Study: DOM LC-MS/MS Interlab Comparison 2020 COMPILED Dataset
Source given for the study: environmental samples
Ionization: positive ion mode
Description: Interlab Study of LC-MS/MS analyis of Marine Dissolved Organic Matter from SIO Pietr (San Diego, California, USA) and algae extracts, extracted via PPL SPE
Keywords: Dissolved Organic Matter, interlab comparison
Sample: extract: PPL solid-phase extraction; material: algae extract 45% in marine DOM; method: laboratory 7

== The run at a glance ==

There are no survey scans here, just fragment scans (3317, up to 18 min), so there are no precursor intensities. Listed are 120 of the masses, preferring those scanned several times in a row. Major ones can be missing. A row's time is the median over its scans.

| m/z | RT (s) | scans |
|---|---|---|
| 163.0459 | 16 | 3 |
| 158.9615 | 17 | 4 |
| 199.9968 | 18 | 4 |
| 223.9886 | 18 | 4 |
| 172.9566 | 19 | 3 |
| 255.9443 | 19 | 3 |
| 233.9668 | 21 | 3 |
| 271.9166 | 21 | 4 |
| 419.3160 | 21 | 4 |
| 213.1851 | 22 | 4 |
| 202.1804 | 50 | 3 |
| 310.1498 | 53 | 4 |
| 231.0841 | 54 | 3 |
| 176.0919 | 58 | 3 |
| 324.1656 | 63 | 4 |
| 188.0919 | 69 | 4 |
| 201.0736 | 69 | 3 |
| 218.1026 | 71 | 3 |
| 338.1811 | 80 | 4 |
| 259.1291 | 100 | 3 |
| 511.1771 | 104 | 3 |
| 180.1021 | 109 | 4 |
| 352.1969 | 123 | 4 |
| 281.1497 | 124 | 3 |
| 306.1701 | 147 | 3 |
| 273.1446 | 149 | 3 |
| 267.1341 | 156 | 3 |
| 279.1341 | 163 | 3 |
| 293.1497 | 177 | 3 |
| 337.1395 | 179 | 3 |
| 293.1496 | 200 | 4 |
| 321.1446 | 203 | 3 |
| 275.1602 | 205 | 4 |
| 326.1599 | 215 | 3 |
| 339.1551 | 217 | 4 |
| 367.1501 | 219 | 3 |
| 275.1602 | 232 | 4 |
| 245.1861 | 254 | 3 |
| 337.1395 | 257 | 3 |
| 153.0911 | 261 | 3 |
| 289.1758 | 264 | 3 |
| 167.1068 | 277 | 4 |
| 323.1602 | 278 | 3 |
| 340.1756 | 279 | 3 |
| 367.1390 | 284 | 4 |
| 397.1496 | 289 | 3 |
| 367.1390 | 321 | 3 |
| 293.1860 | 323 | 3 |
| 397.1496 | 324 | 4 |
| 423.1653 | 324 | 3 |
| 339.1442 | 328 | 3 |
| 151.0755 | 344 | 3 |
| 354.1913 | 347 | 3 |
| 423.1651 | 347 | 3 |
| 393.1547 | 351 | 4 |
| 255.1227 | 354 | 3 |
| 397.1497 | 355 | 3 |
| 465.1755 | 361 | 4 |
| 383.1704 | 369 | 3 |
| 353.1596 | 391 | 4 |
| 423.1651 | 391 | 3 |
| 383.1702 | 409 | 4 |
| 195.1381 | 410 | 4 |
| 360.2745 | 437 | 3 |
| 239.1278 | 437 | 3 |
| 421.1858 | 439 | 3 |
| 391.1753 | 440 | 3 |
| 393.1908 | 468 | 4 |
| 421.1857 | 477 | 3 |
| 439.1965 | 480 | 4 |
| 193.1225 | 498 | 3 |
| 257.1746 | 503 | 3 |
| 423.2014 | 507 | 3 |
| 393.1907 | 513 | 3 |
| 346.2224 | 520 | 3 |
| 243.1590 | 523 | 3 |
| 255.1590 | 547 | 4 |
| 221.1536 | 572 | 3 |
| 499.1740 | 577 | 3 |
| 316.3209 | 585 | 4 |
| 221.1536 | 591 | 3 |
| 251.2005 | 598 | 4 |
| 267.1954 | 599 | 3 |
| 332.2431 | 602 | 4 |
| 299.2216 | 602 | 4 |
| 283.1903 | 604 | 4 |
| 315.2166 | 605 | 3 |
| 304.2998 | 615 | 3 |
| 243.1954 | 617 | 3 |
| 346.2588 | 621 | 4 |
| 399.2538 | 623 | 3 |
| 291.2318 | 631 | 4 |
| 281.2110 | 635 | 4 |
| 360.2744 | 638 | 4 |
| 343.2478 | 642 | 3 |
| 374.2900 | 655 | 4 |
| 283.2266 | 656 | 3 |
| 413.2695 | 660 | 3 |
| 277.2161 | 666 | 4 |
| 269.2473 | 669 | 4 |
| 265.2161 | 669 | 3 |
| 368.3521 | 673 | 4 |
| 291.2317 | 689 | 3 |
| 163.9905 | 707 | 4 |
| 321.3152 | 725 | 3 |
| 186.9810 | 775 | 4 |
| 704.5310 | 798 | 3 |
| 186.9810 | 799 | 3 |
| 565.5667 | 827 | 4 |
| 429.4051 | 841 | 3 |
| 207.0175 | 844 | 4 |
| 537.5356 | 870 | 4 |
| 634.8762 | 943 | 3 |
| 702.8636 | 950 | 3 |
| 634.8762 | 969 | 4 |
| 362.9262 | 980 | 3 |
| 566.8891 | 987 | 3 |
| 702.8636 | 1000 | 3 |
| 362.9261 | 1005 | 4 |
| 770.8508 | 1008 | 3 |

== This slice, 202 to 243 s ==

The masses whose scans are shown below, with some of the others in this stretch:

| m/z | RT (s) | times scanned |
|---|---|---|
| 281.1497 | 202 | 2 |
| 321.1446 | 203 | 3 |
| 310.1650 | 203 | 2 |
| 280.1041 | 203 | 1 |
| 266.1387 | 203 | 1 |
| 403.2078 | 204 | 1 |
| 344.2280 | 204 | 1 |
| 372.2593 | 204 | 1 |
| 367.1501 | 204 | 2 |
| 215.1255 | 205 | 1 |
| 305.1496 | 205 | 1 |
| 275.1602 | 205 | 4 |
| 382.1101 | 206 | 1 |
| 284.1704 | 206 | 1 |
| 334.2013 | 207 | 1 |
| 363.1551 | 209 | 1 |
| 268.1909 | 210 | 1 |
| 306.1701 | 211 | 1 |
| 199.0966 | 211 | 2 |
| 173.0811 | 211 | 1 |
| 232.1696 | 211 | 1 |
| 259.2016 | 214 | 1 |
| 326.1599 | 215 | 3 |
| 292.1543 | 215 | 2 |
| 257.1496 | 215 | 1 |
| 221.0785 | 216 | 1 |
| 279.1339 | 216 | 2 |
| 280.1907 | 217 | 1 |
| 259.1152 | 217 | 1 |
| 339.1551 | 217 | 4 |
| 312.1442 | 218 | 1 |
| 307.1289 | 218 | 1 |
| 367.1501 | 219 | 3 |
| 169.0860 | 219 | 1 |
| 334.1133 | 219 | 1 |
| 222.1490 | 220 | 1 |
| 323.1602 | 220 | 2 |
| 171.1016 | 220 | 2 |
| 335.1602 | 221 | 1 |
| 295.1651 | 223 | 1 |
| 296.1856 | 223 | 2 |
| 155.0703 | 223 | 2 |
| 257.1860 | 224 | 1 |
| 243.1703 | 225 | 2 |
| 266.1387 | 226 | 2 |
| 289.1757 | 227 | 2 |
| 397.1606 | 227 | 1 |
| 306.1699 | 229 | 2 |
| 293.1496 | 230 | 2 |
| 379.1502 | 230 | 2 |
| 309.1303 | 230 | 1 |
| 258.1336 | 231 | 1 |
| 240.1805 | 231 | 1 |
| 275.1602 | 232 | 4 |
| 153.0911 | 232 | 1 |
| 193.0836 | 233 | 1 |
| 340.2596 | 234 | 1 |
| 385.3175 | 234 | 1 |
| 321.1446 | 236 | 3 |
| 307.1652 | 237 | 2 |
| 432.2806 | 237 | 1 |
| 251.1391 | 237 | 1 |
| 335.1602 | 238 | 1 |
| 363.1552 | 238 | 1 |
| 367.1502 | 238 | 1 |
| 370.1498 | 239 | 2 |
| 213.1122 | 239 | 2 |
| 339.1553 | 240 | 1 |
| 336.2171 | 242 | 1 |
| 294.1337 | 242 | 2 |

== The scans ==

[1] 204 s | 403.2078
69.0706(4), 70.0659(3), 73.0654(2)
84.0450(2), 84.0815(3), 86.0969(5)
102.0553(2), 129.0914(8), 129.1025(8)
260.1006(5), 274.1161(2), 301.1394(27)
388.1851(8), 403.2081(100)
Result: Fragments with one fitting formula: 129.1025 C6H13N2O+, 129.0914 C7H13O2+, 102.0553 C4H8NO2+, 86.0969 C5H12N+, 84.0815 C5H10N+, 84.0450 C4H6NO+, 73.0654 C4H9O+. Possible markers: 86.0969 (leucine or isoleucine immonium). Formula candidates: C18H31N2O8+ 0.33.

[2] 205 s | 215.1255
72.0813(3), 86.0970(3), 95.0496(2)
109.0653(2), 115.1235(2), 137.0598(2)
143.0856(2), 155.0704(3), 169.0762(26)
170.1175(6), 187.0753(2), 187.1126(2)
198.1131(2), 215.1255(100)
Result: Fragments with one fitting formula: 170.1175 C9H16NO2+, 155.0704 C8H11O3+, 86.0970 C5H12N+, 72.0813 C4H10N+.

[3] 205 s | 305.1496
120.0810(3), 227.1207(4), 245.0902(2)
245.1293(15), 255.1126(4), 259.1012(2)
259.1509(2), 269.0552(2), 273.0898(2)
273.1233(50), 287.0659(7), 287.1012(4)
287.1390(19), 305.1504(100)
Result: Likely formula C16H20N2O4 ([M+H]+, ion C16H21N2O4+).
Assigned peaks:
120.0810 C8H10N+
245.1293 C14H17N2O2+ (C2H4O2 lost)
255.1126 C15H15N2O2+
273.1233 C15H17N2O3+ (CH4O lost)
287.1390 C16H19N2O3+ (H2O lost)
305.1504 precursor
Chance of each structure for C16H20N2O4 [M+H]+:
Tomaymycin, CC=C1CC2C(OC)Nc3cc(O)c(OC)cc3C(=O)N2C1: 0.39
not listed: 0.61

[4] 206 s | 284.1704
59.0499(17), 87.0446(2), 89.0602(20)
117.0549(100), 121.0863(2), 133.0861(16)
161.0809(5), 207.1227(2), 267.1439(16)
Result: [M+NH4]+ of C11H22O7; best candidate, uncertain: COC(=O)COCCOCCOCCOCCO. Class: Carboxylic acids and derivatives.
Assigned peaks:
59.0499 C3H7O+
89.0602 C4H9O2+
117.0549 C5H9O3+
133.0861 C6H13O3+
267.1439 C11H23O7+ (NH3 lost)
Chance of each structure for C11H22O7 [M+NH4]+:
COC(=O)COCCOCCOCCOCCO: 0.69
not listed: 0.31

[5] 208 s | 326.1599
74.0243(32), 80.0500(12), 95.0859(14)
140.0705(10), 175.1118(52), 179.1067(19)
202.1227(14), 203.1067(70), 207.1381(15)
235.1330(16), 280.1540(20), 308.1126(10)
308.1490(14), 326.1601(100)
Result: Likely formula C16H23NO6 ([M+H]+, ion C16H24NO6+).
Assigned peaks:
74.0243 C2H4NO2+
80.0500 C5H6N+
95.0859 C7H11+
140.0705 C7H10NO2+
175.1118 C12H15O+
179.1067 C11H15O2+
202.1227 C13H16NO+
203.1067 C13H15O2+
207.1381 C13H19O2+
235.1330 C14H19O3+ (C2H5NO3 lost)
326.1601 precursor

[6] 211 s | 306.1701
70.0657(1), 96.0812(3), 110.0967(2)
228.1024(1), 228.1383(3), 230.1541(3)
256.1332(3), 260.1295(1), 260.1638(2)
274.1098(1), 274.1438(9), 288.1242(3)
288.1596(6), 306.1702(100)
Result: Ion formula C17H24NO4+; adduct and structure open.
Assigned peaks:
70.0657 C4H8N+
96.0812 C6H10N+
110.0967 C7H12N+
228.1024 C14H14NO2+
228.1383 C15H18NO+ (C2H6O3 lost)
230.1541 C15H20NO+ (C2H4O3 lost)
256.1332 C16H18NO2+
260.1295 C15H18NO3+ (C2H6O lost)
274.1438 C16H20NO3+ (CH4O lost)
288.1596 C17H22NO3+ (H2O lost)
306.1702 precursor

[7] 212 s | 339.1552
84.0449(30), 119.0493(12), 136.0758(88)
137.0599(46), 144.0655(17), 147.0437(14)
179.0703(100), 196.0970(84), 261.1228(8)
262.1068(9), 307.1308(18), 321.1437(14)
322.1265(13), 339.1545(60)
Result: Likely formula C16H22N2O6 ([M+H]+, ion C16H23N2O6+). Class: Carboxylic acids and derivatives.
Assigned peaks:
84.0449 C4H6NO+
119.0493 C8H7O+
136.0758 C8H10NO+
137.0599 C8H9O2+
144.0655 C6H10NO3+
147.0437 C9H7O2+
179.0703 C10H11O3+
196.0970 C10H14NO3+
339.1545 precursor
Chance of each structure for C16H22N2O6 [M+H]+:
COC(=O)C(N)CCC(=O)NC(Cc1ccc(O)cc1)C(=O)OC: 0.56
not listed: 0.44

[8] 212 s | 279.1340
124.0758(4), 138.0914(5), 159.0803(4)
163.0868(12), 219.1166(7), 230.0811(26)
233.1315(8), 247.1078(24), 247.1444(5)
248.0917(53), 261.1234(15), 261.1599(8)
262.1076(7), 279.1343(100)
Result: Ion formula C14H19N2O4+; adduct and structure open.
Assigned peaks:
124.0758 C7H10NO+
138.0914 C8H12NO+
159.0803 C11H11O+
163.0868 C9H11N2O+
230.0811 C13H12NO3+
247.1078 C13H15N2O3+ (CH4O lost)
248.0917 C13H14NO4+ (CH5N lost)
261.1234 C14H17N2O3+ (H2O lost)
262.1076 C14H16NO4+ (NH3 lost)
279.1343 precursor

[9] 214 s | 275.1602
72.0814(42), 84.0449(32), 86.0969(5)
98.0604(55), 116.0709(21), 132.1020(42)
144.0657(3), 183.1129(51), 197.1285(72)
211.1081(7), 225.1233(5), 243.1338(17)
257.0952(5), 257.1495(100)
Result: Likely formula C12H22N2O5 ([M+H]+, ion C12H23N2O5+).
Assigned peaks:
72.0814 C4H10N+
84.0449 C4H6NO+
86.0969 C5H12N+
98.0604 C5H8NO+
116.0709 C5H10NO2+
132.1020 C6H14NO2+
183.1129 C9H15N2O2+ (C3H8O3 lost)
197.1285 C10H17N2O2+ (C2H6O3 lost)
211.1081 C10H15N2O3+
225.1233 C11H17N2O3+
243.1338 C11H19N2O4+ (CH4O lost)
257.1495 C12H21N2O4+ (H2O lost)

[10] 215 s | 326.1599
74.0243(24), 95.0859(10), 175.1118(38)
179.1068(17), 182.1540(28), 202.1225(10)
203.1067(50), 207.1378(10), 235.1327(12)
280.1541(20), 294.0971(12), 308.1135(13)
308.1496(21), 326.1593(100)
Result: Likely formula C16H23NO6 ([M+H]+, ion C16H24NO6+). Class: Carboxylic acids and derivatives.
Assigned peaks:
74.0243 C2H4NO2+
95.0859 C7H11+
175.1118 C12H15O+
179.1068 C11H15O2+
182.1540 C11H20NO+
202.1225 C13H16NO+
203.1067 C13H15O2+
207.1378 C13H19O2+
235.1327 C14H19O3+ (C2H5NO3 lost)
308.1496 C16H22NO5+ (H2O lost)
326.1593 precursor

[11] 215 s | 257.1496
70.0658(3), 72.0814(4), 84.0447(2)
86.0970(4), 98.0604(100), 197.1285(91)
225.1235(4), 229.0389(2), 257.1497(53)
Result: Ion formula C12H21N2O4+; adduct and structure open.
Assigned peaks:
72.0814 C4H10N+
98.0604 C5H8NO+
197.1285 C10H17N2O2+ (C2H4O2 lost)
257.1497 precursor

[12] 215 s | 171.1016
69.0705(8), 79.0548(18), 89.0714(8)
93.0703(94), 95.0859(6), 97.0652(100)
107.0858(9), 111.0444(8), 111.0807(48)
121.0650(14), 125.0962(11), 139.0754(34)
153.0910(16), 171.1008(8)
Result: Level 3: related to the [M+H]+ ion of Methyl jasmonate, CCC=CCC1C(=O)CCC1CC(=O)OC, with -C4H6 (-54.0470 Da). 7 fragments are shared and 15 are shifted. So [M+H]+ of C9H14O3. The link is tentative.
Assigned peaks:
69.0705 C5H9+
79.0548 C6H7+ (C3H8O3 lost)
93.0703 C7H9+ (C2H6O3 lost)
95.0859 C7H11+ (C2H4O3 lost)
97.0652 C6H9O+ (C3H6O2 lost)
107.0858 C8H11+ (CH2O2 + H2O lost)
111.0444 C6H7O2+ (C3H8O lost)
111.0807 C7H11O+ (C2H4O2 lost)
121.0650 C8H9O+
139.0754 C8H11O2+ (CH4O lost)
153.0910 C9H13O2+ (H2O lost)
171.1008 precursor

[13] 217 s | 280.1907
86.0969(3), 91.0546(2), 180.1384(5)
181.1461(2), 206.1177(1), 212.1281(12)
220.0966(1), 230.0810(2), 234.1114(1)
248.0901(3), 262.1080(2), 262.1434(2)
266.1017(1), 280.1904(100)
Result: Best ion formula, uncertain: C16H26NO3+.
Assigned peaks:
86.0969 C5H12N+
91.0546 C7H7+
180.1384 C11H18NO+
206.1177 C12H16NO2+ (C4H10O lost)
212.1281 C11H18NO3+ (C5H8 lost)
280.1904 precursor

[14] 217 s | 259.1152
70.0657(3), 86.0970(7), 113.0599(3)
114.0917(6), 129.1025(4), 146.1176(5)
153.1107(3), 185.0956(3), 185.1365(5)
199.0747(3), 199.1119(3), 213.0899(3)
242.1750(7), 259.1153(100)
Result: Fragments with one fitting formula: 129.1025 C6H13N2O+, 114.0917 C6H12NO+, 86.0970 C5H12N+, 70.0657 C4H8N+. Possible markers: 86.0970 (leucine or isoleucine immonium), 70.0657 (proline immonium).

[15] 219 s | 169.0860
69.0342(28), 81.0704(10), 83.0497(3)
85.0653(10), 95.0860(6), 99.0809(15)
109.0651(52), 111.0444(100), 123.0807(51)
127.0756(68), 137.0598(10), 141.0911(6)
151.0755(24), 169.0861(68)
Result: Ion formula C9H13O3+; adduct and structure open.
Assigned peaks:
69.0342 C4H5O+
81.0704 C6H9+ (C3H4O3 lost)
85.0653 C5H9O+ (C4H4O2 lost)
95.0860 C7H11+ (C2H2O3 lost)
99.0809 C6H11O+ (C3H2O2 lost)
109.0651 C7H9O+ (C2H4O2 lost)
111.0444 C6H7O2+ (C3H6O lost)
123.0807 C8H11O+ (CH2O2 lost)
127.0756 C7H11O2+ (C2H2O lost)
137.0598 C8H9O2+ (CH4O lost)
141.0911 C8H13O2+ (CO lost)
151.0755 C9H11O2+ (H2O lost)
169.0861 precursor
Chance of each structure for C9H12O3 [M+H]+:
3-methyl-2-(3-oxobutyl)-2H-furan-5-one, CC(=O)CCC1OC(=O)C=C1C: 0.18
Epoxyoxophorone, CC1(C)CC(=O)C2OC2(C)C1=O: 0.04
2-(3-oxobutyl)cyclopentane-1,3-dione, CC(=O)CCC1C(=O)CCC1=O: 0.03
CC(=O)CCC1=C(C)COC1=O (in silico): 0.03
not listed: 0.72

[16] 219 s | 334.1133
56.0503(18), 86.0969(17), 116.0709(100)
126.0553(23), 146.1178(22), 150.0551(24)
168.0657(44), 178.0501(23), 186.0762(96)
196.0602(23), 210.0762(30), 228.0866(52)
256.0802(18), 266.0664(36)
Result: Best ion formula, uncertain: C13H20NO9+.
Assigned peaks:
56.0503 C3H6N+
86.0969 C5H12N+
116.0709 C5H10NO2+
126.0553 C6H8NO2+
146.1178 C7H16NO2+
150.0551 C8H8NO2+
168.0657 C8H10NO3+
178.0501 C9H8NO3+
186.0762 C8H12NO4+
196.0602 C9H10NO4+
210.0762 C10H12NO4+
228.0866 C10H14NO5+
266.0664 C12H12NO6+

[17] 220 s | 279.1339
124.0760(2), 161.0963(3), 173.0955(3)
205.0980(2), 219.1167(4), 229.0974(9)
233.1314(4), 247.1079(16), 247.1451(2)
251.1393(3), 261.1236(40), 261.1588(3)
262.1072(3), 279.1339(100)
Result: Ion formula C14H19N2O4+; adduct and structure open.
Assigned peaks:
124.0760 C7H10NO+
161.0963 C11H13O+
205.0980 C11H13N2O2+ (C3H6O2 lost)
229.0974 C13H13N2O2+
247.1079 C13H15N2O3+ (CH4O lost)
251.1393 C13H19N2O3+ (CO lost)
261.1236 C14H17N2O3+ (H2O lost)
262.1072 C14H16NO4+ (NH3 lost)
279.1339 precursor

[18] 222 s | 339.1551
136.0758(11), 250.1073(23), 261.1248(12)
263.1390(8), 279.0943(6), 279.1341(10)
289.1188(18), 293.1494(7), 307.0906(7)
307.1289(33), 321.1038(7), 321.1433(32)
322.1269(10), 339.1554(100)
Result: Ion formula C16H23N2O6+; adduct and structure open.
Assigned peaks:
136.0758 C8H10NO+
250.1073 C13H16NO4+ (C3H7NO2 lost)
261.1248 C14H17N2O3+ (C2H6O3 lost)
263.1390 C14H19N2O3+ (C2H4O3 lost)
279.1341 C14H19N2O4+ (C2H4O2 lost)
289.1188 C15H17N2O4+
307.1289 C15H19N2O5+ (CH4O lost)
339.1554 precursor

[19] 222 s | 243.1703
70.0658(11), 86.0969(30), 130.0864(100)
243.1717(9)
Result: Likely formula C12H22N2O3 ([M+H]+, ion C12H23N2O3+). Class: Carboxylic acids and derivatives.
Assigned peaks:
70.0658 C4H8N+
86.0969 C5H12N+
130.0864 C6H12NO2+
243.1717 precursor

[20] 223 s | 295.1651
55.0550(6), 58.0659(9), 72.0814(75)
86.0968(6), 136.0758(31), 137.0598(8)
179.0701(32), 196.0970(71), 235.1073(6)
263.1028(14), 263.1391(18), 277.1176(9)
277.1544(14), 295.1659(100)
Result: Likely formula C15H22N2O4 ([M+H]+, ion C15H23N2O4+). Class: Carboxylic acids and derivatives.
Assigned peaks:
55.0550 C4H7+
58.0659 C3H8N+
72.0814 C4H10N+
86.0968 C5H12N+
136.0758 C8H10NO+
137.0598 C8H9O2+
179.0701 C10H11O3+
196.0970 C10H14NO3+ (C5H9NO lost)
263.1391 C14H19N2O3+ (CH4O lost)
295.1659 precursor
Chance of each structure for C15H22N2O4 [M+H]+:
COC(=O)C(Cc1ccc(O)cc1)NC(=O)C(N)C(C)C: 0.14
not listed: 0.86

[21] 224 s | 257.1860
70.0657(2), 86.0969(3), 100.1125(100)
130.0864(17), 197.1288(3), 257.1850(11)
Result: Likely formula C13H24N2O3 ([M+H]+, ion C13H25N2O3+). Class: Carboxylic acids and derivatives.
Assigned peaks:
100.1125 C6H14N+
130.0864 C6H12NO2+
257.1850 precursor
Chance of each structure for C13H24N2O3 [M+H]+:
CCC(C)C(NC)C(=O)N1CCCC1C(=O)OC (in silico): 0.12
not listed: 0.88

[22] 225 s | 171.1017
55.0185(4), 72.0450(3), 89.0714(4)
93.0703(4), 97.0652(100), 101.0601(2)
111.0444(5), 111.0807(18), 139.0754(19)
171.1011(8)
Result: Ion formula C9H15O3+; adduct and structure open.
Assigned peaks:
55.0185 C3H3O+
93.0703 C7H9+ (C2H6O3 lost)
97.0652 C6H9O+ (C3H6O2 lost)
111.0444 C6H7O2+ (C3H8O lost)
111.0807 C7H11O+ (C2H4O2 lost)
139.0754 C8H11O2+ (CH4O lost)
171.1011 precursor

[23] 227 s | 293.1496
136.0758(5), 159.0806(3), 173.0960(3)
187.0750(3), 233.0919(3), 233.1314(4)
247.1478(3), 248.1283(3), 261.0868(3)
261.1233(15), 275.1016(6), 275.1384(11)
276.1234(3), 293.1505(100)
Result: Ion formula C15H21N2O4+; adduct and structure open.
Assigned peaks:
136.0758 C8H10NO+
159.0806 C11H11O+
173.0960 C12H13O+
187.0750 C12H11O2+
233.0919 C12H13N2O3+ (C3H8O lost)
248.1283 C14H18NO3+ (CH3NO lost)
261.1233 C14H17N2O3+ (CH4O lost)
276.1234 C15H18NO4+ (NH3 lost)
293.1505 precursor

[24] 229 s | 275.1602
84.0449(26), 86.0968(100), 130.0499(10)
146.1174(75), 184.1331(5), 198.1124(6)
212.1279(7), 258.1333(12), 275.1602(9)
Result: Likely formula C12H22N2O5 ([M+H]+, ion C12H23N2O5+). Class: Carboxylic acids and derivatives.
Assigned peaks:
84.0449 C4H6NO+
86.0968 C5H12N+
130.0499 C5H8NO3+
146.1174 C7H16NO2+
184.1331 C10H18NO2+ (C2H5NO3 lost)
198.1124 C10H16NO3+ (C2H7NO2 lost)
212.1279 C11H18NO3+ (CH5NO2 lost)
275.1602 precursor
Chance of each structure for C12H22N2O5 [M+H]+:
COC(=O)C(CC(C)C)NC(=O)CCC(N)C(=O)O (in silico): 0.23
not listed: 0.77

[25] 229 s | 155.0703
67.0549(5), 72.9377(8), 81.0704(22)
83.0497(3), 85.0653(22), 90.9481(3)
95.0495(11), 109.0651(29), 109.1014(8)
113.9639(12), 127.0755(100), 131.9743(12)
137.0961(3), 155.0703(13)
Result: Ion formula C8H11O3+; adduct and structure open.
Assigned peaks:
67.0549 C5H7+ (C3H4O3 lost)
81.0704 C6H9+ (C2H2O3 lost)
85.0653 C5H9O+ (C3H2O2 lost)
95.0495 C6H7O+ (C2H4O2 lost)
109.0651 C7H9O+ (CH2O2 lost)
127.0755 C7H11O2+ (CO lost)
155.0703 precursor

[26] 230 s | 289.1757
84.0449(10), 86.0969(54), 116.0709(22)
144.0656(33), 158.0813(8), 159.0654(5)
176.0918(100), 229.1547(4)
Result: Likely formula C13H24N2O5 ([M+H]+, ion C13H25N2O5+). Class: Carboxylic acids and derivatives.
Assigned peaks:
84.0449 C4H6NO+
86.0969 C5H12N+
116.0709 C5H10NO2+
144.0656 C6H10NO3+
158.0813 C7H12NO3+
159.0654 C7H11O4+
176.0918 C7H14NO4+

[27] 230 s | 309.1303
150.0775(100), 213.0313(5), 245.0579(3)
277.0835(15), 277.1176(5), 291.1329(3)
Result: Likely formula C12H16N6O4 ([M+H]+, ion C12H17N6O4+). Class: Purine nucleosides.
Assigned peaks:
150.0775 C6H8N5+
Chance of each structure for C12H16N6O4 [M+H]+:
CNC(=O)C1OC(n2cnc3c(NC)ncnc32)C(O)C1O: 0.27
not listed: 0.73

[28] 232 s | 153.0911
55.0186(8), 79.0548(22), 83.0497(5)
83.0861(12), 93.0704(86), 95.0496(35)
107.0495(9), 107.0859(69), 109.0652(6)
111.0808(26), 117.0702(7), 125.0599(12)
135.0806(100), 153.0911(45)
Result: Ion formula C9H13O2+; adduct and structure open.
Assigned peaks:
55.0186 C3H3O+ (C6H10O lost)
79.0548 C6H7+ (C3H6O2 lost)
83.0497 C5H7O+ (C4H6O lost)
83.0861 C6H11+ (C3H2O2 lost)
93.0704 C7H9+ (C2H4O2 lost)
95.0496 C6H7O+ (C3H6O lost)
107.0495 C7H7O+ (C2H6O lost)
107.0859 C8H11+ (CH2O2 lost)
109.0652 C7H9O+ (C2H4O lost)
111.0808 C7H11O+ (C2H2O lost)
117.0702 C9H9+ (2 H2O lost)
125.0599 C7H9O2+ (C2H4 lost)
135.0806 C9H11O+ (H2O lost)
153.0911 precursor

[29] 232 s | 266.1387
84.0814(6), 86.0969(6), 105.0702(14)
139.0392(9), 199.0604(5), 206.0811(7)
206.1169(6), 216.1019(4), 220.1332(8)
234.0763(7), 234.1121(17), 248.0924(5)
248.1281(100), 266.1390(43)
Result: Ion formula C14H20NO4+; adduct and structure open.
Assigned peaks:
84.0814 C5H10N+
86.0969 C5H12N+
105.0702 C8H9+
139.0392 C7H7O3+
206.0811 C11H12NO3+ (C3H8O lost)
216.1019 C13H14NO2+
220.1332 C13H18NO2+ (CH2O2 lost)
234.1121 C13H16NO3+ (CH4O lost)
248.1281 C14H18NO3+ (H2O lost)
266.1390 precursor

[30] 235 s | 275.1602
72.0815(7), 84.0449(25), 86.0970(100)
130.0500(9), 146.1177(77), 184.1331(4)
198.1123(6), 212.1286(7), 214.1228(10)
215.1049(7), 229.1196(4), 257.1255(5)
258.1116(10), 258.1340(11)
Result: Likely formula C12H22N2O5 ([M+H]+, ion C12H23N2O5+). Class: Carboxylic acids and derivatives.
Assigned peaks:
72.0815 C4H10N+
84.0449 C4H6NO+
86.0970 C5H12N+
130.0500 C5H8NO3+
146.1177 C7H16NO2+
184.1331 C10H18NO2+ (C2H5NO3 lost)
198.1123 C10H16NO3+ (C2H7NO2 lost)
212.1286 C11H18NO3+ (CH5NO2 lost)
258.1340 C12H20NO5+ (NH3 lost)
Chance of each structure for C12H22N2O5 [M+H]+:
COC(=O)C(CC(C)C)NC(=O)CCC(N)C(=O)O (in silico): 0.23
not listed: 0.77

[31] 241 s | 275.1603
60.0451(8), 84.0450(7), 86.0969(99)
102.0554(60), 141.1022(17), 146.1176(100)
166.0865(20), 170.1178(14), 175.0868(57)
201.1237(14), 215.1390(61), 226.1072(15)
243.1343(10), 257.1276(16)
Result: Likely formula C12H22N2O5 ([M+H]+, ion C12H23N2O5+).
Assigned peaks:
60.0451 C2H6NO+
84.0450 C4H6NO+
86.0969 C5H12N+
102.0554 C4H8NO2+
141.1022 C7H13N2O+
146.1176 C7H16NO2+
166.0865 C9H12NO2+
170.1178 C9H16NO2+
175.0868 C10H11N2O+
201.1237 C9H17N2O3+ (C3H6O2 lost)
215.1390 C10H19N2O3+ (C2H4O2 lost)
226.1072 C11H16NO4+
243.1343 C11H19N2O4+ (CH4O lost)

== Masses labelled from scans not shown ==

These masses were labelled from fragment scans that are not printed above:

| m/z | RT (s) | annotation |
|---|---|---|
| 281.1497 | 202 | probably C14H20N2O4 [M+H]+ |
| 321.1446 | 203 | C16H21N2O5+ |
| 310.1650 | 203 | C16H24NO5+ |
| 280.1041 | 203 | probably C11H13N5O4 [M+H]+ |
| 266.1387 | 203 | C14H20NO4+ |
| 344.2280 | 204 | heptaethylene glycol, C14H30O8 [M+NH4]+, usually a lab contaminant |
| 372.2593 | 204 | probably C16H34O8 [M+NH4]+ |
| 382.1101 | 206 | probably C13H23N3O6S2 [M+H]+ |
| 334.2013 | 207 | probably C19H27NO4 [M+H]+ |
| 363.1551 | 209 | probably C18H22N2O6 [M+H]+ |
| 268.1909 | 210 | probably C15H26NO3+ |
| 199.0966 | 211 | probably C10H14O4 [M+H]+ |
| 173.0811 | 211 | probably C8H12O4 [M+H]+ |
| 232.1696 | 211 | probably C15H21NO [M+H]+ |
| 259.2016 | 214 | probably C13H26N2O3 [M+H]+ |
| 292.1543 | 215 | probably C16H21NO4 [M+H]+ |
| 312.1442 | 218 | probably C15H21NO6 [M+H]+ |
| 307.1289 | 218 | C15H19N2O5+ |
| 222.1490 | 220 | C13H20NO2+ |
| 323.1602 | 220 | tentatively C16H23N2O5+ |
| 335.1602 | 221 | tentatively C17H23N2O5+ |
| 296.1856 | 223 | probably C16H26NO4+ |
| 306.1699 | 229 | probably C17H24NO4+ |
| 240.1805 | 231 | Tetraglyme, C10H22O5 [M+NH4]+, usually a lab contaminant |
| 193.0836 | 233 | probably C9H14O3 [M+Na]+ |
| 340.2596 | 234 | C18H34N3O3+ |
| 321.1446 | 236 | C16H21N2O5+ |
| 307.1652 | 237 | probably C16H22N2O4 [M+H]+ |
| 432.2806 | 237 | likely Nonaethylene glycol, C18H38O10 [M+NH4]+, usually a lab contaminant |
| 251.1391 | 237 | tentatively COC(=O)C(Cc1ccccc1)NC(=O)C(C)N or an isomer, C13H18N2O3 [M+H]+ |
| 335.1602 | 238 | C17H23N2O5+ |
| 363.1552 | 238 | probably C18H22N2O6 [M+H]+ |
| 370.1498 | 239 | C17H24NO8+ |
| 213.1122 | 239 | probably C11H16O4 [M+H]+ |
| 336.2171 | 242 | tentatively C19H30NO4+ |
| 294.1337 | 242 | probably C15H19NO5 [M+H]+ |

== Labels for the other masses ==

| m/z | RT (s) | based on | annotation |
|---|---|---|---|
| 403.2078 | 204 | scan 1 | unknown |
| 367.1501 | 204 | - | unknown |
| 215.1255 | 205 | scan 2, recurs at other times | unknown (perhaps background, or a peak's tail) |
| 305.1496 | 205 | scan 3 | probably C16H20N2O4 [M+H]+ |
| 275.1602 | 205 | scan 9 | probably C12H22N2O5 [M+H]+ |
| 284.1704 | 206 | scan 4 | tentatively COC(=O)COCCOCCOCCOCCO, C11H22O7 [M+NH4]+, usually a lab contaminant |
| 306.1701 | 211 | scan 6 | C17H24NO4+ |
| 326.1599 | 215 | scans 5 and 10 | probably C16H23NO6 [M+H]+ |
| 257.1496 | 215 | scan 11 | C12H21N2O4+ |
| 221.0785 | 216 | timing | probably [M+Na]+ of the molecule that gives 199.0966 (C10H14O4) |
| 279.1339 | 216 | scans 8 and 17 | C14H19N2O4+ |
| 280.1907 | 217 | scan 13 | tentatively C16H26NO3+ |
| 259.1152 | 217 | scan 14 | unknown |
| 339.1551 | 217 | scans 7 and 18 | probably C16H22N2O6 [M+H]+ |
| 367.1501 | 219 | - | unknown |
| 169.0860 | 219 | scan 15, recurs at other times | C9H13O3+ (perhaps background, or a peak's tail) |
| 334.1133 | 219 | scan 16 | tentatively C13H20NO9+ |
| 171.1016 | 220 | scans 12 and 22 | probably C9H14O3 [M+H]+ |
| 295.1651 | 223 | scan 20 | probably C15H22N2O4 [M+H]+ |
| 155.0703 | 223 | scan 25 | C8H11O3+ |
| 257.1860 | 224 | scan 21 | probably C13H24N2O3 [M+H]+ |
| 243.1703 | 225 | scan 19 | probably C12H22N2O3 [M+H]+ |
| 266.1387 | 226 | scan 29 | C14H20NO4+ |
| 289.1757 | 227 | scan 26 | probably C13H24N2O5 [M+H]+ |
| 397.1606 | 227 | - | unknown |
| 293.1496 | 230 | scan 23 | C15H21N2O4+ |
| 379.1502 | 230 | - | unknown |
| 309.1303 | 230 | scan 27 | probably C12H16N6O4 [M+H]+ |
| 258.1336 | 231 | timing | probably [M+H-NH3]+ of the molecule that gives 275.1602 (C12H22N2O5) |
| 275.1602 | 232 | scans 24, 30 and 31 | probably C12H22N2O5 [M+H]+ |
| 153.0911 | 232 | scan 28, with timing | probably [M+H-H2O]+ of the molecule that gives 193.0836 (C9H14O3) |
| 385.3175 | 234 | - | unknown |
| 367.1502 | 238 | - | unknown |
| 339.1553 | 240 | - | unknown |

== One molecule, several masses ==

- At 211 s, 2 masses probably come from one molecule, C10H14O4: 199.0966 [M+H]+ and 221.0785 [M+Na]+.
- At 232 s, 2 masses probably come from one molecule, C12H22N2O5: 275.1602 [M+H]+ and 258.1336 [M+H-NH3]+.
- At 233 s, 2 masses probably come from one molecule, C9H14O3: 193.0836 [M+Na]+ and 153.0911 [M+H-H2O]+.